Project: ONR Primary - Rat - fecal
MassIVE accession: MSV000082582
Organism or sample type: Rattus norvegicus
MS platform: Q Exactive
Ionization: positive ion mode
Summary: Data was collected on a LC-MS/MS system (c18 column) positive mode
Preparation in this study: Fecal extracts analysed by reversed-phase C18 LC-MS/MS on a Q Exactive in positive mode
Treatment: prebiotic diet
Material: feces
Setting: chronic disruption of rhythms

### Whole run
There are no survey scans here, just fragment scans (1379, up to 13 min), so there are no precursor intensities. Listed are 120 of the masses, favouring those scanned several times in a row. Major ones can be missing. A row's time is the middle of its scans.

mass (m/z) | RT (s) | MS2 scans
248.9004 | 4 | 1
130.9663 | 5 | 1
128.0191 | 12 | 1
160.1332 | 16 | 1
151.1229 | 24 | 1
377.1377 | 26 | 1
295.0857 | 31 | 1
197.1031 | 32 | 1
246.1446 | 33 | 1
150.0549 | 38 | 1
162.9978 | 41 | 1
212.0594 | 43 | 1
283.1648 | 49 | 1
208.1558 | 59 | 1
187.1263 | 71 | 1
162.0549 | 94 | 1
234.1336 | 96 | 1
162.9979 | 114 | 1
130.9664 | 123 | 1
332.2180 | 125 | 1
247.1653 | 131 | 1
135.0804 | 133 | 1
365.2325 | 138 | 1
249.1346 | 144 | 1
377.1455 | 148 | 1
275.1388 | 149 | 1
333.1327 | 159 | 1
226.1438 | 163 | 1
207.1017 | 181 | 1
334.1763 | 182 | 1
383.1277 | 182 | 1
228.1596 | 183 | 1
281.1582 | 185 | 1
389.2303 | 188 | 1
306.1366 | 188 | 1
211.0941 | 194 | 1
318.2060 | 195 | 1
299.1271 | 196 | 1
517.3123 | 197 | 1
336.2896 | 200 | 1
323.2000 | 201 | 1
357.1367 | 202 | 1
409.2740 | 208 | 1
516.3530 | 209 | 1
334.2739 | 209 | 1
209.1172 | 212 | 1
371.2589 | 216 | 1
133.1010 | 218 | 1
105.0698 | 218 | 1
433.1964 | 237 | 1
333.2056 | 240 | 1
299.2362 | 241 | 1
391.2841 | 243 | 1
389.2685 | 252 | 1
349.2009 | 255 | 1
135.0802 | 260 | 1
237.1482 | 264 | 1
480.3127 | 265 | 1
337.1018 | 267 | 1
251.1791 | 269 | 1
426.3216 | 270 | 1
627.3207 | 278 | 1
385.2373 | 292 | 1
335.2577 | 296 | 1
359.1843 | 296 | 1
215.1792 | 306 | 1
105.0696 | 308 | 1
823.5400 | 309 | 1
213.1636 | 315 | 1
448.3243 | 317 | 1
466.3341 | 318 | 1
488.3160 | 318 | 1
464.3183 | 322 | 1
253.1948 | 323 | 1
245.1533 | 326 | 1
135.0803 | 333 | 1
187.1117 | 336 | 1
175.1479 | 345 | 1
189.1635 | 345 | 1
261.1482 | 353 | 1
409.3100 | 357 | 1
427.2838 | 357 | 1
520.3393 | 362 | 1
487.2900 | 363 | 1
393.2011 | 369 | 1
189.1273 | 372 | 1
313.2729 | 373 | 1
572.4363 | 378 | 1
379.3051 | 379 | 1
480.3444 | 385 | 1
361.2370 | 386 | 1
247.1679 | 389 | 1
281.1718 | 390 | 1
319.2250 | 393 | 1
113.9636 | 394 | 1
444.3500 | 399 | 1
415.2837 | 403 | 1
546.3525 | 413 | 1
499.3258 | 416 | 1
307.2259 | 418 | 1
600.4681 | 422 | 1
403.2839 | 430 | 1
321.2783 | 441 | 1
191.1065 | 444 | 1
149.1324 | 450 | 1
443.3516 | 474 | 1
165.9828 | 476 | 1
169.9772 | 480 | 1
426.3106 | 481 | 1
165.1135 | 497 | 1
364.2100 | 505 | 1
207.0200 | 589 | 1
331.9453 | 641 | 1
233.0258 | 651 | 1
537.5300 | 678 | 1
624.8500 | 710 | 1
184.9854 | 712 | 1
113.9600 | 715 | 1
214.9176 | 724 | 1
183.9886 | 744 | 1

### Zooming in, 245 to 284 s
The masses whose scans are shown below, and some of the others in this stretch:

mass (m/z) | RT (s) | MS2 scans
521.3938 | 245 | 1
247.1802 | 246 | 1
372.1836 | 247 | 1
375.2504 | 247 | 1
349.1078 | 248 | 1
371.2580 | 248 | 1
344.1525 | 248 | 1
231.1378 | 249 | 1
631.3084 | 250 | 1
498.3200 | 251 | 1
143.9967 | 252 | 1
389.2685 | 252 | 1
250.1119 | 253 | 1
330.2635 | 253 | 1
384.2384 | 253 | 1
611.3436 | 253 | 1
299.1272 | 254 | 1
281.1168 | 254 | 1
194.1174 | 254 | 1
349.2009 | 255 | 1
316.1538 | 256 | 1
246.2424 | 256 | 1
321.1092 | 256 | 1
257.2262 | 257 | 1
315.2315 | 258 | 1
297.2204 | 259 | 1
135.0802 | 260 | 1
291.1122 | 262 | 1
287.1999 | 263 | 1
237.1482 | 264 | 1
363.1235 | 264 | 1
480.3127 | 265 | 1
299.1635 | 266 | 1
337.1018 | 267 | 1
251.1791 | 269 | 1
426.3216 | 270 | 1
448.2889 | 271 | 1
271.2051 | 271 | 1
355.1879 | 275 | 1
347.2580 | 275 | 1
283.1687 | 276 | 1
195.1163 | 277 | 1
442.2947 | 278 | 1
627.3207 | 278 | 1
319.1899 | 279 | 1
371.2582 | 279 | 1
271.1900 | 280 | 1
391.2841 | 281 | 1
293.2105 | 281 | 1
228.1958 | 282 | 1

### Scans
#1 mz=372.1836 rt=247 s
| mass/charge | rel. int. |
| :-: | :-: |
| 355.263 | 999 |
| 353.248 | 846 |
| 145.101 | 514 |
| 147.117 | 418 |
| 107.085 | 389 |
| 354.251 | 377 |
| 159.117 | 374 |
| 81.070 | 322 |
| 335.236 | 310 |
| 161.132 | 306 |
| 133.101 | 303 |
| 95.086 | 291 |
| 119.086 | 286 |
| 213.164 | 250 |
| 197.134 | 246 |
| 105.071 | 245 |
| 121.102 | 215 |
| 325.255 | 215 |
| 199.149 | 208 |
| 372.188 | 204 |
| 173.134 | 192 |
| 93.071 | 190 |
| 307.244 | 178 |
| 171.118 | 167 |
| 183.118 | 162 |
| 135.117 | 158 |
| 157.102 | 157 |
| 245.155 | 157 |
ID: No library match. Formula: undetermined. Low-mass fragments fit 161.132 C12H17+, 159.117 C12H15+, 147.117 C11H15+, 145.101 C11H13+, 135.117 C10H15+, 133.101 C10H13+, 119.086 C9H11+, 107.085 C8H11+, 105.071 C8H9+, 95.086 C7H11+, 81.070 C6H9+.

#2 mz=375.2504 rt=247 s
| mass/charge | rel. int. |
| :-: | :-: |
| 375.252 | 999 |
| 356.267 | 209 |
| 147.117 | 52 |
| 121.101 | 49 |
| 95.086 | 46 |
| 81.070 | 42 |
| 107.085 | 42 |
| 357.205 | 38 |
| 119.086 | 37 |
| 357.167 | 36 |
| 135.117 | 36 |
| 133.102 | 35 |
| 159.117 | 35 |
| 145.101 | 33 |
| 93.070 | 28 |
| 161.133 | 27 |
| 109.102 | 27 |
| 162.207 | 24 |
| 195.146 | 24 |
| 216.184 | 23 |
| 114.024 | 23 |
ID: Best ion formula, uncertain: C23H35O4+. Confidence 0.60.
Assigned peaks:
- 375.252: C23H35O4+ (precursor)
- 161.133: C12H17+
- 159.117: C12H15+
- 147.117: C11H15+
- 145.101: C11H13+
- 135.117: C10H15+
- 133.102: C10H13+
- 121.101: C9H13+
- 119.086: C9H11+
- 109.102: C8H13+
- 107.085: C8H11+
- 95.086: C7H11+
- 93.070: C7H9+
- 81.070: C6H9+

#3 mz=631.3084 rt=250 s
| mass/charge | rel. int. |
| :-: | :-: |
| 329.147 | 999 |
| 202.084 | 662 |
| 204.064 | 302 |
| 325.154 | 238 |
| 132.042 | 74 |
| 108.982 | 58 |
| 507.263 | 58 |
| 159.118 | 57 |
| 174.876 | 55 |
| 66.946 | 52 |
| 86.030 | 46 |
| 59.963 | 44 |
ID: Best ion formula, uncertain: C33H44N4NaO7+. Confidence 0.51.
Ranked candidates for C33H44N4O7 [M+Na]+:
- 0.25 CCC1=C(C)C(Cc2[nH]c(Cc3[nH]c(CC4NC(=O)C(C)=C4CCO)c(C)c3CCC(=O)O)c(CCC(=O)O)c2C)NC1=O
- 0.75 something else
Assigned peaks:
- 507.263: C31H36N2NaO3+
- 204.064: C9H11NNaO3+
- 202.084: C10H13NNaO2+
- 132.042: C6H7NNaO+

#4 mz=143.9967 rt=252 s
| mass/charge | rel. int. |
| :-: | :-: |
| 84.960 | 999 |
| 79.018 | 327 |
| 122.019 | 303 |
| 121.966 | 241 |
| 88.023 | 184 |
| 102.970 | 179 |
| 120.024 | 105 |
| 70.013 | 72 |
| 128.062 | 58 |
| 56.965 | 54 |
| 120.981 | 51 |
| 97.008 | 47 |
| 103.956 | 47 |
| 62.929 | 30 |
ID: Likely inorganic or metal-containing ion. This scan alone may not settle the call. Confidence 0.78.

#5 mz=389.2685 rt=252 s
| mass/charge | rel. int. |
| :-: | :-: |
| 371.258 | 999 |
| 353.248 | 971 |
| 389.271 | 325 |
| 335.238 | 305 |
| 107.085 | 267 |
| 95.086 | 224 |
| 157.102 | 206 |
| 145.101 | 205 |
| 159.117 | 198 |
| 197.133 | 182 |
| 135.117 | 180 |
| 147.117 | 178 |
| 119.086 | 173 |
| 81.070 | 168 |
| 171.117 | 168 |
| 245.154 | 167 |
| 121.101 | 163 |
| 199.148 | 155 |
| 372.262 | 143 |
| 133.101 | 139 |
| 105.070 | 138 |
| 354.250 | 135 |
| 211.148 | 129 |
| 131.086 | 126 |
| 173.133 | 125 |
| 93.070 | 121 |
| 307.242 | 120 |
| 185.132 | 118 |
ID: Ion formula C24H37O4+; adduct and structure open. Confidence 0.97. Likely class: Steroids and steroid derivatives. This scan alone may not settle the call.
Assigned peaks:
- 389.271: C24H37O4+ (precursor)
- 371.258: C24H35O3+ (H2O lost)
- 353.248: C24H33O2+ (2 H2O lost)
- 335.238: C24H31O+ (3 H2O lost)
- 307.242: C23H31+
- 245.154: C16H21O2+
- 211.148: C16H19+
- 199.148: C15H19+
- 197.133: C15H17+
- 185.132: C14H17+
- 173.133: C13H17+
- 171.117: C13H15+
- 159.117: C12H15+
- 157.102: C12H13+
- 147.117: C11H15+
- 145.101: C11H13+
- 135.117: C10H15+
- 133.101: C10H13+
- 131.086: C10H11+
- 121.101: C9H13+
- 119.086: C9H11+
- 107.085: C8H11+
- 105.070: C8H9+
- 95.086: C7H11+
- 93.070: C7H9+
- 81.070: C6H9+

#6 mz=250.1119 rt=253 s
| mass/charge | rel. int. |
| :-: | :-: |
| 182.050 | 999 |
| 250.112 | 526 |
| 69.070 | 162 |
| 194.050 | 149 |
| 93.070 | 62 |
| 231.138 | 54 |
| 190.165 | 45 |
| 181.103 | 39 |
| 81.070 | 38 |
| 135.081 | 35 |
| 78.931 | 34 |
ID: Tentatively N-(3-methylbut-2-enyl)-2-methylsulfanyl-7H-purin-6-amine, CSc1nc(NCC=C(C)C)c2[nH]cnc2n1 (C11H15N5S, [M+H]+). Confidence 0.60.
Ranked candidates for C11H15N5S [M+H]+:
- 0.60 N-(3-methylbut-2-enyl)-2-methylsulfanyl-7H-purin-6-amine, CSc1nc(NCC=C(C)C)c2[nH]cnc2n1
- 0.40 something else
Assigned peaks:
- 250.112: C11H16N5S+ (precursor)
- 194.050: C7H8N5S+ (C4H8 lost)
- 182.050: C6H8N5S+ (C5H8 lost)
- 93.070: C7H9+
- 69.070: C5H9+

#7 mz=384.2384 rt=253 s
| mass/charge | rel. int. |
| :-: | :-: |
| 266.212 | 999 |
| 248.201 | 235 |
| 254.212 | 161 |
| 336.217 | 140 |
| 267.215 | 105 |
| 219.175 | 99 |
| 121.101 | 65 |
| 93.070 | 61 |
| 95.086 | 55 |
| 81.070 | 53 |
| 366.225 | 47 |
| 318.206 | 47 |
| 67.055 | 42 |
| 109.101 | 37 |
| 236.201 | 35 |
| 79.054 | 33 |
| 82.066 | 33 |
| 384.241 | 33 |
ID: Best ion formula, uncertain: C20H34NO6+. Confidence 0.76.
Assigned peaks:
- 384.241: C20H34NO6+ (precursor)
- 336.217: C19H30NO4+ (CH4O2 lost)
- 318.206: C19H28NO3+
- 266.212: C16H28NO2+
- 254.212: C15H28NO2+
- 248.201: C16H26NO+
- 219.175: C15H23O+
- 121.101: C9H13+
- 95.086: C7H11+
- 93.070: C7H9+
- 81.070: C6H9+
- 67.055: C5H7+

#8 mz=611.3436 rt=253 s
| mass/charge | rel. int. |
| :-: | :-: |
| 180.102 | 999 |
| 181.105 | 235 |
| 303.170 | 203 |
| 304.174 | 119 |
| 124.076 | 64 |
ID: Best ion formula, uncertain: C33H47N4O7+. Confidence 0.88. Likely class: Tetrapyrroles and derivatives.
Assigned peaks:
- 303.170: C17H23N2O3+
- 180.102: C10H14NO2+
- 124.076: C7H10NO+

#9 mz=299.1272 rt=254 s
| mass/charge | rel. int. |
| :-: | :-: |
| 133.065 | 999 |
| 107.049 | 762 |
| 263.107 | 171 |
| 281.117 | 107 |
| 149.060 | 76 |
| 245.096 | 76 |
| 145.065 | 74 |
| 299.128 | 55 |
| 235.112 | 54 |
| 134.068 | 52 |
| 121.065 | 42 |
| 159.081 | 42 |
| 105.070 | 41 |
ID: Enterolactone, C18H18O4, [M+H]+, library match (level 2). SMILES O=C1OCC(Cc2cccc(O)c2)C1Cc1cccc(O)c1.
Assigned peaks:
- 299.128: C18H19O4+ (precursor)
- 281.117: C18H17O3+ (H2O lost)
- 263.107: C18H15O2+ (2 H2O lost)
- 245.096: C18H13O+ (3 H2O lost)
- 235.112: C17H15O+ (CH2O2 + H2O lost)
- 159.081: C11H11O+
- 149.060: C9H9O2+
- 145.065: C10H9O+
- 133.065: C9H9O+
- 121.065: C8H9O+
- 107.049: C7H7O+ from *Cc1cccc(O)c1
- 105.070: C8H9+

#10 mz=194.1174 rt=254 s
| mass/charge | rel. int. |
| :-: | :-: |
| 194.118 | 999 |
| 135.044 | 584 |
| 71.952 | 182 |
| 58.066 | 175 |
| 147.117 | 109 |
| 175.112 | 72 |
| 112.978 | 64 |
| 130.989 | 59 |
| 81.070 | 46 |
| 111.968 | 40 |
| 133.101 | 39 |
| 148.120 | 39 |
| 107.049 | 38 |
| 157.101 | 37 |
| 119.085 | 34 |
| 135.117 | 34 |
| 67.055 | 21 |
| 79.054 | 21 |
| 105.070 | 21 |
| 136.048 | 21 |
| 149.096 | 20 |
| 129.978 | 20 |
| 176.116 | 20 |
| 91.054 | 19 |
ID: Ion C11H16NO2+, likely [M]+ of C11H16NO2; structure open. Confidence 0.77.
Ranked candidates for C11H16NO2 [M]+:
- 0.48 (4-carboxyphenyl)methyl-trimethylazanium, C[N+](C)(C)Cc1ccc(C(=O)O)cc1
- 0.03 (3-carboxyphenyl)methyl-trimethylazanium, C[N+](C)(C)Cc1cccc(C(=O)O)c1
- 0.49 something else
Assigned peaks:
- 194.118: C11H16NO2+ (precursor)
- 135.117: C10H15+ (CHNO2 lost)
- 135.044: C8H7O2+ (C3H9N lost)
- 133.101: C10H13+ (CH3NO2 lost)
- 119.085: C9H11+ (C2H5NO2 lost)
- 107.049: C7H7O+ (C4H9NO lost)
- 81.070: C6H9+
- 58.066: C3H8N+

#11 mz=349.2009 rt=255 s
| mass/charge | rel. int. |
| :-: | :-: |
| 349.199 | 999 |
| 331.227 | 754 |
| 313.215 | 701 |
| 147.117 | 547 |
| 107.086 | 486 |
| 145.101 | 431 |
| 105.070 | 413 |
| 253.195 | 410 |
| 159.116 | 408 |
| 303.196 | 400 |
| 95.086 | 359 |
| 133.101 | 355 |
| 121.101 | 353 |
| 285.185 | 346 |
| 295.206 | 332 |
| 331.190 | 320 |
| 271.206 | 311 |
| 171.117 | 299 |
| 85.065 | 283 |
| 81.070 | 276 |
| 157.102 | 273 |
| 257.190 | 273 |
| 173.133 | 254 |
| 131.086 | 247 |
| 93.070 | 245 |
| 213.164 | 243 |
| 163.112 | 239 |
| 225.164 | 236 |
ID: Best ion formula, uncertain: C20H29O5+. Confidence 0.78.
Assigned peaks:
- 349.199: C20H29O5+ (precursor)
- 331.190: C20H27O4+ (H2O lost)
- 303.196: C19H27O3+ (CH2O2 lost)
- 285.185: C19H25O2+ (CH2O2 + H2O lost)
- 271.206: C19H27O+ (CH2O4 lost)
- 257.190: C18H25O+ (C2H4O4 lost)
- 253.195: C19H25+ (CH4O5 lost)
- 225.164: C17H21+
- 213.164: C16H21+
- 173.133: C13H17+
- 171.117: C13H15+
- 163.112: C11H15O+
- 159.116: C12H15+
- 157.102: C12H13+
- 147.117: C11H15+
- 145.101: C11H13+
- 133.101: C10H13+
- 131.086: C10H11+
- 121.101: C9H13+
- 107.086: C8H11+
- 105.070: C8H9+
- 95.086: C7H11+
- 93.070: C7H9+
- 85.065: C5H9O+
- 81.070: C6H9+

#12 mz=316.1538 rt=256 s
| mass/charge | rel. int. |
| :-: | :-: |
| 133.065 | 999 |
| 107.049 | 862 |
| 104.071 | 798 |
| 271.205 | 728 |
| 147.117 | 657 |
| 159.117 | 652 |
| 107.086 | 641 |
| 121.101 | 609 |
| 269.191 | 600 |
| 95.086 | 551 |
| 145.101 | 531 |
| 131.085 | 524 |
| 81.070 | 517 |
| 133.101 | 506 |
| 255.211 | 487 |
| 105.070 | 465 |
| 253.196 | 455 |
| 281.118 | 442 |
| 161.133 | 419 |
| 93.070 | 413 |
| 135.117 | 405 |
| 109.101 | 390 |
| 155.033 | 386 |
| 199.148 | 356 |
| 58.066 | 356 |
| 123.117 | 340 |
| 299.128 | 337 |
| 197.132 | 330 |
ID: Elutes with scan 9, and the two masses fit one molecule, C18H18O4, as [M+H]+ there and [M+NH4]+ here. That would make the ion C18H22NO4+.
Assigned peaks:
- 299.128: C18H19O4+ (NH3 lost)
- 281.118: C18H17O3+ (H2O + NH3 lost)
- 199.148: C15H19+
- 197.132: C15H17+
- 161.133: C12H17+
- 159.117: C12H15+
- 155.033: C7H7O4+
- 147.117: C11H15+
- 145.101: C11H13+
- 135.117: C10H15+
- 133.101: C10H13+
- 133.065: C9H9O+
- 131.085: C10H11+
- 123.117: C9H15+
- 121.101: C9H13+
- 109.101: C8H13+
- 107.086: C8H11+
- 107.049: C7H7O+
- 105.070: C8H9+
- 95.086: C7H11+
- 93.070: C7H9+
- 81.070: C6H9+

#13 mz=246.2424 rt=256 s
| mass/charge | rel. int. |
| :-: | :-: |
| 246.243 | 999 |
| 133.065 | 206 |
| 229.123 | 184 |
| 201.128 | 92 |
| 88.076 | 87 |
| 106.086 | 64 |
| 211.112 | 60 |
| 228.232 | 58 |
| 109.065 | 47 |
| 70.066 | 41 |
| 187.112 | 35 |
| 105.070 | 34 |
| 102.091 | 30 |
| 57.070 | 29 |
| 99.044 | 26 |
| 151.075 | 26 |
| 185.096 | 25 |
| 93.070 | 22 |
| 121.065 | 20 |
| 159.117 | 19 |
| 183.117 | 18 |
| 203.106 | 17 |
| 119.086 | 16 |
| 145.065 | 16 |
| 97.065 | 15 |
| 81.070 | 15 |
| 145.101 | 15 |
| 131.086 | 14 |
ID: Ion formula C14H32NO2+; adduct and structure open.

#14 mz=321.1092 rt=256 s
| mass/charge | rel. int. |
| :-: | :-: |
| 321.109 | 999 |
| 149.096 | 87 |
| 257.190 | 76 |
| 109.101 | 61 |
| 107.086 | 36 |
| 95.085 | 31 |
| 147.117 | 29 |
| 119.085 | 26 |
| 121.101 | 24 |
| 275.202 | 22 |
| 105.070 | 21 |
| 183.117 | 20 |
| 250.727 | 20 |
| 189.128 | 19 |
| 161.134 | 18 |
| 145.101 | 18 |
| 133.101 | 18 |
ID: Appears at about the same time as scan 9, and the two masses fit one molecule, C18H18O4, as [M+H]+ there and [M+Na]+ here. So this ion is probably C18H18NaO4+.
Ranked candidates for C18H18O4 [M+Na]+:
- 0.21 metochalcone, COc1ccc(C=CC(=O)c2ccc(OC)cc2OC)cc1
- 0.03 5,7-dimethoxy-8-methyl-2-phenyl-2,3-dihydrochromen-4-one, COc1cc(OC)c2c(c1C)OC(c1ccccc1)CC2=O
- 0.76 something else
Assigned peaks:
- 321.109: C18H18NaO4+ (precursor)
- 183.117: C14H15+
- 149.096: C10H13O+
- 147.117: C11H15+
- 145.101: C11H13+
- 133.101: C10H13+
- 121.101: C9H13+
- 119.085: C9H11+
- 109.101: C8H13+
- 107.086: C8H11+
- 105.070: C8H9+
- 95.085: C7H11+

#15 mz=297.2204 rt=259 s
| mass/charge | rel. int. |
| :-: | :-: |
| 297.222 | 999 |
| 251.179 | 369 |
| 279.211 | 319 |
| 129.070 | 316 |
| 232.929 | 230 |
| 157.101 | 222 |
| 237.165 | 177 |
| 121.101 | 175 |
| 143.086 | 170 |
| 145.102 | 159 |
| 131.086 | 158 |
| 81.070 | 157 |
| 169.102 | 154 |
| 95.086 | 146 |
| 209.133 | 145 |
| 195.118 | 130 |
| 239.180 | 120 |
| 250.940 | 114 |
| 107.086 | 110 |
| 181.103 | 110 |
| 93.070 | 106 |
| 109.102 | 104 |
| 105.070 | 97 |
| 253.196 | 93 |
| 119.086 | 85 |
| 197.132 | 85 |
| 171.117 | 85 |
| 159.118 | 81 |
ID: Ion formula C21H29O+; adduct and structure open. Confidence 1.00. Likely class: Steroids and steroid derivatives.
Assigned peaks:
- 297.222: C21H29O+ (precursor)
- 279.211: C21H27+ (H2O lost)
- 253.196: C19H25+ (C2H4O lost)
- 251.179: C19H23+ (C2H6O lost)
- 239.180: C18H23+ (C3H6O lost)
- 237.165: C18H21+ (C3H8O lost)
- 209.133: C16H17+ (C5H12O lost)
- 197.132: C15H17+
- 195.118: C15H15+
- 171.117: C13H15+
- 169.102: C13H13+
- 157.101: C12H13+
- 145.102: C11H13+
- 143.086: C11H11+
- 131.086: C10H11+
- 129.070: C10H9+
- 121.101: C9H13+
- 119.086: C9H11+
- 109.102: C8H13+
- 107.086: C8H11+
- 105.070: C8H9+
- 95.086: C7H11+
- 93.070: C7H9+
- 81.070: C6H9+

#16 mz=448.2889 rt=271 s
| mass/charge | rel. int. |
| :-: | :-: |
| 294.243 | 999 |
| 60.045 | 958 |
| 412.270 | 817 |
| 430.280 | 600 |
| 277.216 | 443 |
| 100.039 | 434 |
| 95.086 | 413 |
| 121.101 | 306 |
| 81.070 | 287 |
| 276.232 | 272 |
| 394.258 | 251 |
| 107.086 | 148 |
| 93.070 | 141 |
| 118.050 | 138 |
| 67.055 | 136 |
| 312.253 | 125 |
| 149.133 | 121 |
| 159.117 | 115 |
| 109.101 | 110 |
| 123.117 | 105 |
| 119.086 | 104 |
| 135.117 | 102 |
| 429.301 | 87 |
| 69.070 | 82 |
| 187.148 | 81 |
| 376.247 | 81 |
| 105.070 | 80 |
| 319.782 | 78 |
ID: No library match. Ranked ion formulas (unconfirmed): C22H42NO8+ 0.81. The first would be C22H41NO8 as [M+H]+. Assuming C22H42NO8+: assigned product ions: 430.280 C22H40NO7+, 412.270 C22H38NO6+, 394.258 C22H36NO5+, 312.253 C18H34NO3+, 294.243 C18H32NO2+, 187.148 C14H19+, 159.117 C12H15+, 149.133 C11H17+, 135.117 C10H15+, 123.117 C9H15+, 121.101 C9H13+, 119.086 C9H11+, 118.050 C4H8NO3+, 109.101 C8H13+, 107.086 C8H11+, 105.070 C8H9+, 100.039 C4H6NO2+, 95.086 C7H11+, 93.070 C7H9+, 81.070 C6H9+, 69.070 C5H9+, 67.055 C5H7+, 60.045 C2H6NO+. Precursor loses 3 H2O to 394.258.

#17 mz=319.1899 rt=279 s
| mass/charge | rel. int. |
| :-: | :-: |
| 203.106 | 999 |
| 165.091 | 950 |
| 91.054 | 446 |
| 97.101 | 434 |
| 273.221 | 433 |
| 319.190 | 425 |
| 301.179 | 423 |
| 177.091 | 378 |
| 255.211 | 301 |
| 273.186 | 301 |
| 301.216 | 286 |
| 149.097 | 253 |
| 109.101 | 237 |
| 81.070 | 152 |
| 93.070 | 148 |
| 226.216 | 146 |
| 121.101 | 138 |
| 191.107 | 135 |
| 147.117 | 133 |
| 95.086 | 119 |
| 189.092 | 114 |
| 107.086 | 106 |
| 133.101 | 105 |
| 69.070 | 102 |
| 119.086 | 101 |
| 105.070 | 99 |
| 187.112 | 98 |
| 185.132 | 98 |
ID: Ion formula C19H27O4+; adduct and structure open. Confidence 0.99.
Assigned peaks:
- 319.190: C19H27O4+ (precursor)
- 301.179: C19H25O3+ (H2O lost)
- 273.186: C18H25O2+ (CH2O2 lost)
- 203.106: C13H15O2+
- 191.107: C12H15O2+
- 189.092: C12H13O2+
- 187.112: C13H15O+
- 185.132: C14H17+
- 177.091: C11H13O2+
- 165.091: C10H13O2+
- 149.097: C10H13O+
- 147.117: C11H15+
- 133.101: C10H13+
- 121.101: C9H13+
- 119.086: C9H11+
- 109.101: C8H13+
- 107.086: C8H11+
- 105.070: C8H9+
- 97.101: C7H13+
- 95.086: C7H11+
- 93.070: C7H9+
- 91.054: C7H7+
- 81.070: C6H9+
- 69.070: C5H9+

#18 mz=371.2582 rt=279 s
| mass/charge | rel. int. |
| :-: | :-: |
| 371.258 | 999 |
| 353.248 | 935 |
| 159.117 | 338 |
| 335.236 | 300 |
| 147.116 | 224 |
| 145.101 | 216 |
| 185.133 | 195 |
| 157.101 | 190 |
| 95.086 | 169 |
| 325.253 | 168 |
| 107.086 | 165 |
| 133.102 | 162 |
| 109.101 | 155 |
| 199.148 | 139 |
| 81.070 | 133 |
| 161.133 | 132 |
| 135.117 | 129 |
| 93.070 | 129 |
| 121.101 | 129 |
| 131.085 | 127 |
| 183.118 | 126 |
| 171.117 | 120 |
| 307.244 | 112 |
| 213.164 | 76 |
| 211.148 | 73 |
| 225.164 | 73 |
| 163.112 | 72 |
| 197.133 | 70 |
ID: Ion formula C24H35O3+; adduct and structure open. Confidence 1.00.
Assigned peaks:
- 371.258: C24H35O3+ (precursor)
- 353.248: C24H33O2+ (H2O lost)
- 335.236: C24H31O+ (2 H2O lost)
- 325.253: C23H33O+ (CH2O2 lost)
- 225.164: C17H21+
- 213.164: C16H21+
- 211.148: C16H19+
- 199.148: C15H19+
- 197.133: C15H17+
- 185.133: C14H17+
- 183.118: C14H15+
- 171.117: C13H15+
- 163.112: C11H15O+
- 161.133: C12H17+
- 159.117: C12H15+
- 157.101: C12H13+
- 147.116: C11H15+
- 145.101: C11H13+
- 135.117: C10H15+
- 133.102: C10H13+
- 131.085: C10H11+
- 121.101: C9H13+
- 109.101: C8H13+
- 107.086: C8H11+
- 95.086: C7H11+
- 93.070: C7H9+
- 81.070: C6H9+

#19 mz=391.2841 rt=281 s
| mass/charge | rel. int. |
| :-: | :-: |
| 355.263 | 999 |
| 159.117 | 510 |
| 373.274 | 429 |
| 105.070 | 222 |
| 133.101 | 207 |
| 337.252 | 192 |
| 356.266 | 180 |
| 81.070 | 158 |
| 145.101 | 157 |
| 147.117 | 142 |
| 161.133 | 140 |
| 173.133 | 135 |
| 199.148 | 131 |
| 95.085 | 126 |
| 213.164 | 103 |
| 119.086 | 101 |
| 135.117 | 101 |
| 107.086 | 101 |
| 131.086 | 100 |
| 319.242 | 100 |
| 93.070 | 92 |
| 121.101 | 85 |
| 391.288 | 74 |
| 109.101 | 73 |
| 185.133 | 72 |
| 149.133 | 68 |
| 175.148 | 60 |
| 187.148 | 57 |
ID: Ion C24H39O4+, likely [M+H]+ of C24H38O4; structure open. Confidence 0.81. Likely class: Steroids and steroid derivatives.
Ranked candidates for C24H38O4 [M+H]+:
- 0.09 CC(CCC(=O)O)C1CCC2C3CC(=O)C4CC(O)CCC4(C)C3CCC12C
- 0.05 3beta,7beta-Dihydroxychol-5-en-24-oic Acid, CC(CCC(=O)O)C1CCC2C3C(O)C=C4CC(O)CCC4(C)C3CCC12C
- 0.86 something else
Assigned peaks:
- 391.288: C24H39O4+ (precursor)
- 373.274: C24H37O3+ (H2O lost)
- 355.263: C24H35O2+ (2 H2O lost)
- 337.252: C24H33O+ (3 H2O lost)
- 319.242: C24H31+
- 213.164: C16H21+
- 199.148: C15H19+
- 187.148: C14H19+
- 185.133: C14H17+
- 175.148: C13H19+
- 173.133: C13H17+
- 161.133: C12H17+
- 159.117: C12H15+
- 149.133: C11H17+
- 147.117: C11H15+
- 145.101: C11H13+
- 135.117: C10H15+
- 133.101: C10H13+
- 131.086: C10H11+
- 121.101: C9H13+
- 119.086: C9H11+
- 109.101: C8H13+
- 107.086: C8H11+
- 105.070: C8H9+
- 95.085: C7H11+
- 93.070: C7H9+
- 81.070: C6H9+

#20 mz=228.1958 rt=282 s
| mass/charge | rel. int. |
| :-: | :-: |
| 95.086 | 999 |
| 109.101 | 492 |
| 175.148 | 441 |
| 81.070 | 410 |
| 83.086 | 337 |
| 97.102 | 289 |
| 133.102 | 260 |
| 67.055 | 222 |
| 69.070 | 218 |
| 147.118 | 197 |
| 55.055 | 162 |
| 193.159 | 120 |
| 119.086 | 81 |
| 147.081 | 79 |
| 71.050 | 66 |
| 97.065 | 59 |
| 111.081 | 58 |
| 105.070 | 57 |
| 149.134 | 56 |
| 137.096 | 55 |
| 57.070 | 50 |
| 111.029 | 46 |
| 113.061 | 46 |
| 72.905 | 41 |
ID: Ion formula C13H26NO2+; adduct and structure open. Confidence 1.00.
Assigned peaks:
- 193.159: C13H21O+ (H2O + NH3 lost)
- 175.148: C13H19+ (2 H2O + NH3 lost)
- 149.134: C11H17+
- 147.118: C11H15+
- 133.102: C10H13+
- 119.086: C9H11+
- 111.081: C7H11O+
- 109.101: C8H13+
- 105.070: C8H9+
- 97.102: C7H13+
- 97.065: C6H9O+
- 95.086: C7H11+
- 83.086: C6H11+
- 81.070: C6H9+
- 71.050: C4H7O+
- 69.070: C5H9+
- 67.055: C5H7+
- 57.070: C4H9+
- 55.055: C4H7+

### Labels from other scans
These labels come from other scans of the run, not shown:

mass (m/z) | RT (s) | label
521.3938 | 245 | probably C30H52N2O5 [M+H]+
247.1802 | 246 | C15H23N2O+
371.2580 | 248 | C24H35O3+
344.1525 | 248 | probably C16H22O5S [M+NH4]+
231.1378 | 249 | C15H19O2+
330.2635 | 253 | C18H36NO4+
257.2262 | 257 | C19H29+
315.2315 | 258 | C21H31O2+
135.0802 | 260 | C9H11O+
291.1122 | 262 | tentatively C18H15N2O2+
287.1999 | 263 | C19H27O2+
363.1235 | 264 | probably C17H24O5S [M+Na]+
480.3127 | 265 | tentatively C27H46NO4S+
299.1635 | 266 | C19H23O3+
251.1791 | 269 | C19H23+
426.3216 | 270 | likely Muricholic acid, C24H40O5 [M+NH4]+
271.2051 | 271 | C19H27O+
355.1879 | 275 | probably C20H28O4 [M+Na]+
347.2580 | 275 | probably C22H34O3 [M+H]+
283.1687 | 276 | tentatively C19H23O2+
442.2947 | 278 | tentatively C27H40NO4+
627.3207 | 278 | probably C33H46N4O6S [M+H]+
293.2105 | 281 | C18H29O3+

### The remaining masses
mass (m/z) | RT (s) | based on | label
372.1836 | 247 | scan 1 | unknown
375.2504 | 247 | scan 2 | tentatively C23H35O4+
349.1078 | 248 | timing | probably [M+Na]+ of the molecule that gives 344.1525 (C16H22O5S)
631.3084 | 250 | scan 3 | tentatively C33H44N4NaO7+
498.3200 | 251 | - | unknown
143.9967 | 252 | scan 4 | probably an inorganic or metal-containing ion
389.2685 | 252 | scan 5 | probably C24H37O4+
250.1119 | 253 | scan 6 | tentatively N-(3-methylbut-2-enyl)-2-methylsulfanyl-7H-purin-6-amine, C11H15N5S [M+H]+
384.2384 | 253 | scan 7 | tentatively C20H34NO6+
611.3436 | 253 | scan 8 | tentatively C33H47N4O7+
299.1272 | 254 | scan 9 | putatively Enterolactone, C18H18O4 [M+H]+
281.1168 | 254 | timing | probably [M+H-H2O]+ of the molecule that gives 299.1272 (putatively Enterolactone)
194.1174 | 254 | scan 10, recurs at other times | probably C11H16NO2 [M]+ (perhaps background, or a peak's tail)
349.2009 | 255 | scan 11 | tentatively C20H29O5+
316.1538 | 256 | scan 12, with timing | probably [M+NH4]+ of the molecule that gives 299.1272 (putatively Enterolactone)
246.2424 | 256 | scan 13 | probably C14H32NO2+
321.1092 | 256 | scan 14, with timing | probably [M+Na]+ of the molecule that gives 299.1272 (putatively Enterolactone)
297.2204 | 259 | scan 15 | C21H29O+
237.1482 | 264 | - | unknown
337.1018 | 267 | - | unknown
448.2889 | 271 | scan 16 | unknown
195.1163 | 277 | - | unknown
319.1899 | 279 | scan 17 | C19H27O4+
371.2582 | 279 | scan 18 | C24H35O3+
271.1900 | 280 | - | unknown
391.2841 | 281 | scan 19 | probably C24H38O4 [M+H]+
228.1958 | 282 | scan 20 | C13H26NO2+

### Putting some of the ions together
- At 248 s, 2 masses probably come from one molecule, C16H22O5S: 344.1525 [M+NH4]+ and 349.1078 [M+Na]+.
- At 254 s, 4 masses probably come from one molecule, putatively Enterolactone (C18H18O4): 299.1272 [M+H]+, 321.1092 [M+Na]+, 316.1538 [M+NH4]+ and 281.1168 [M+H-H2O]+.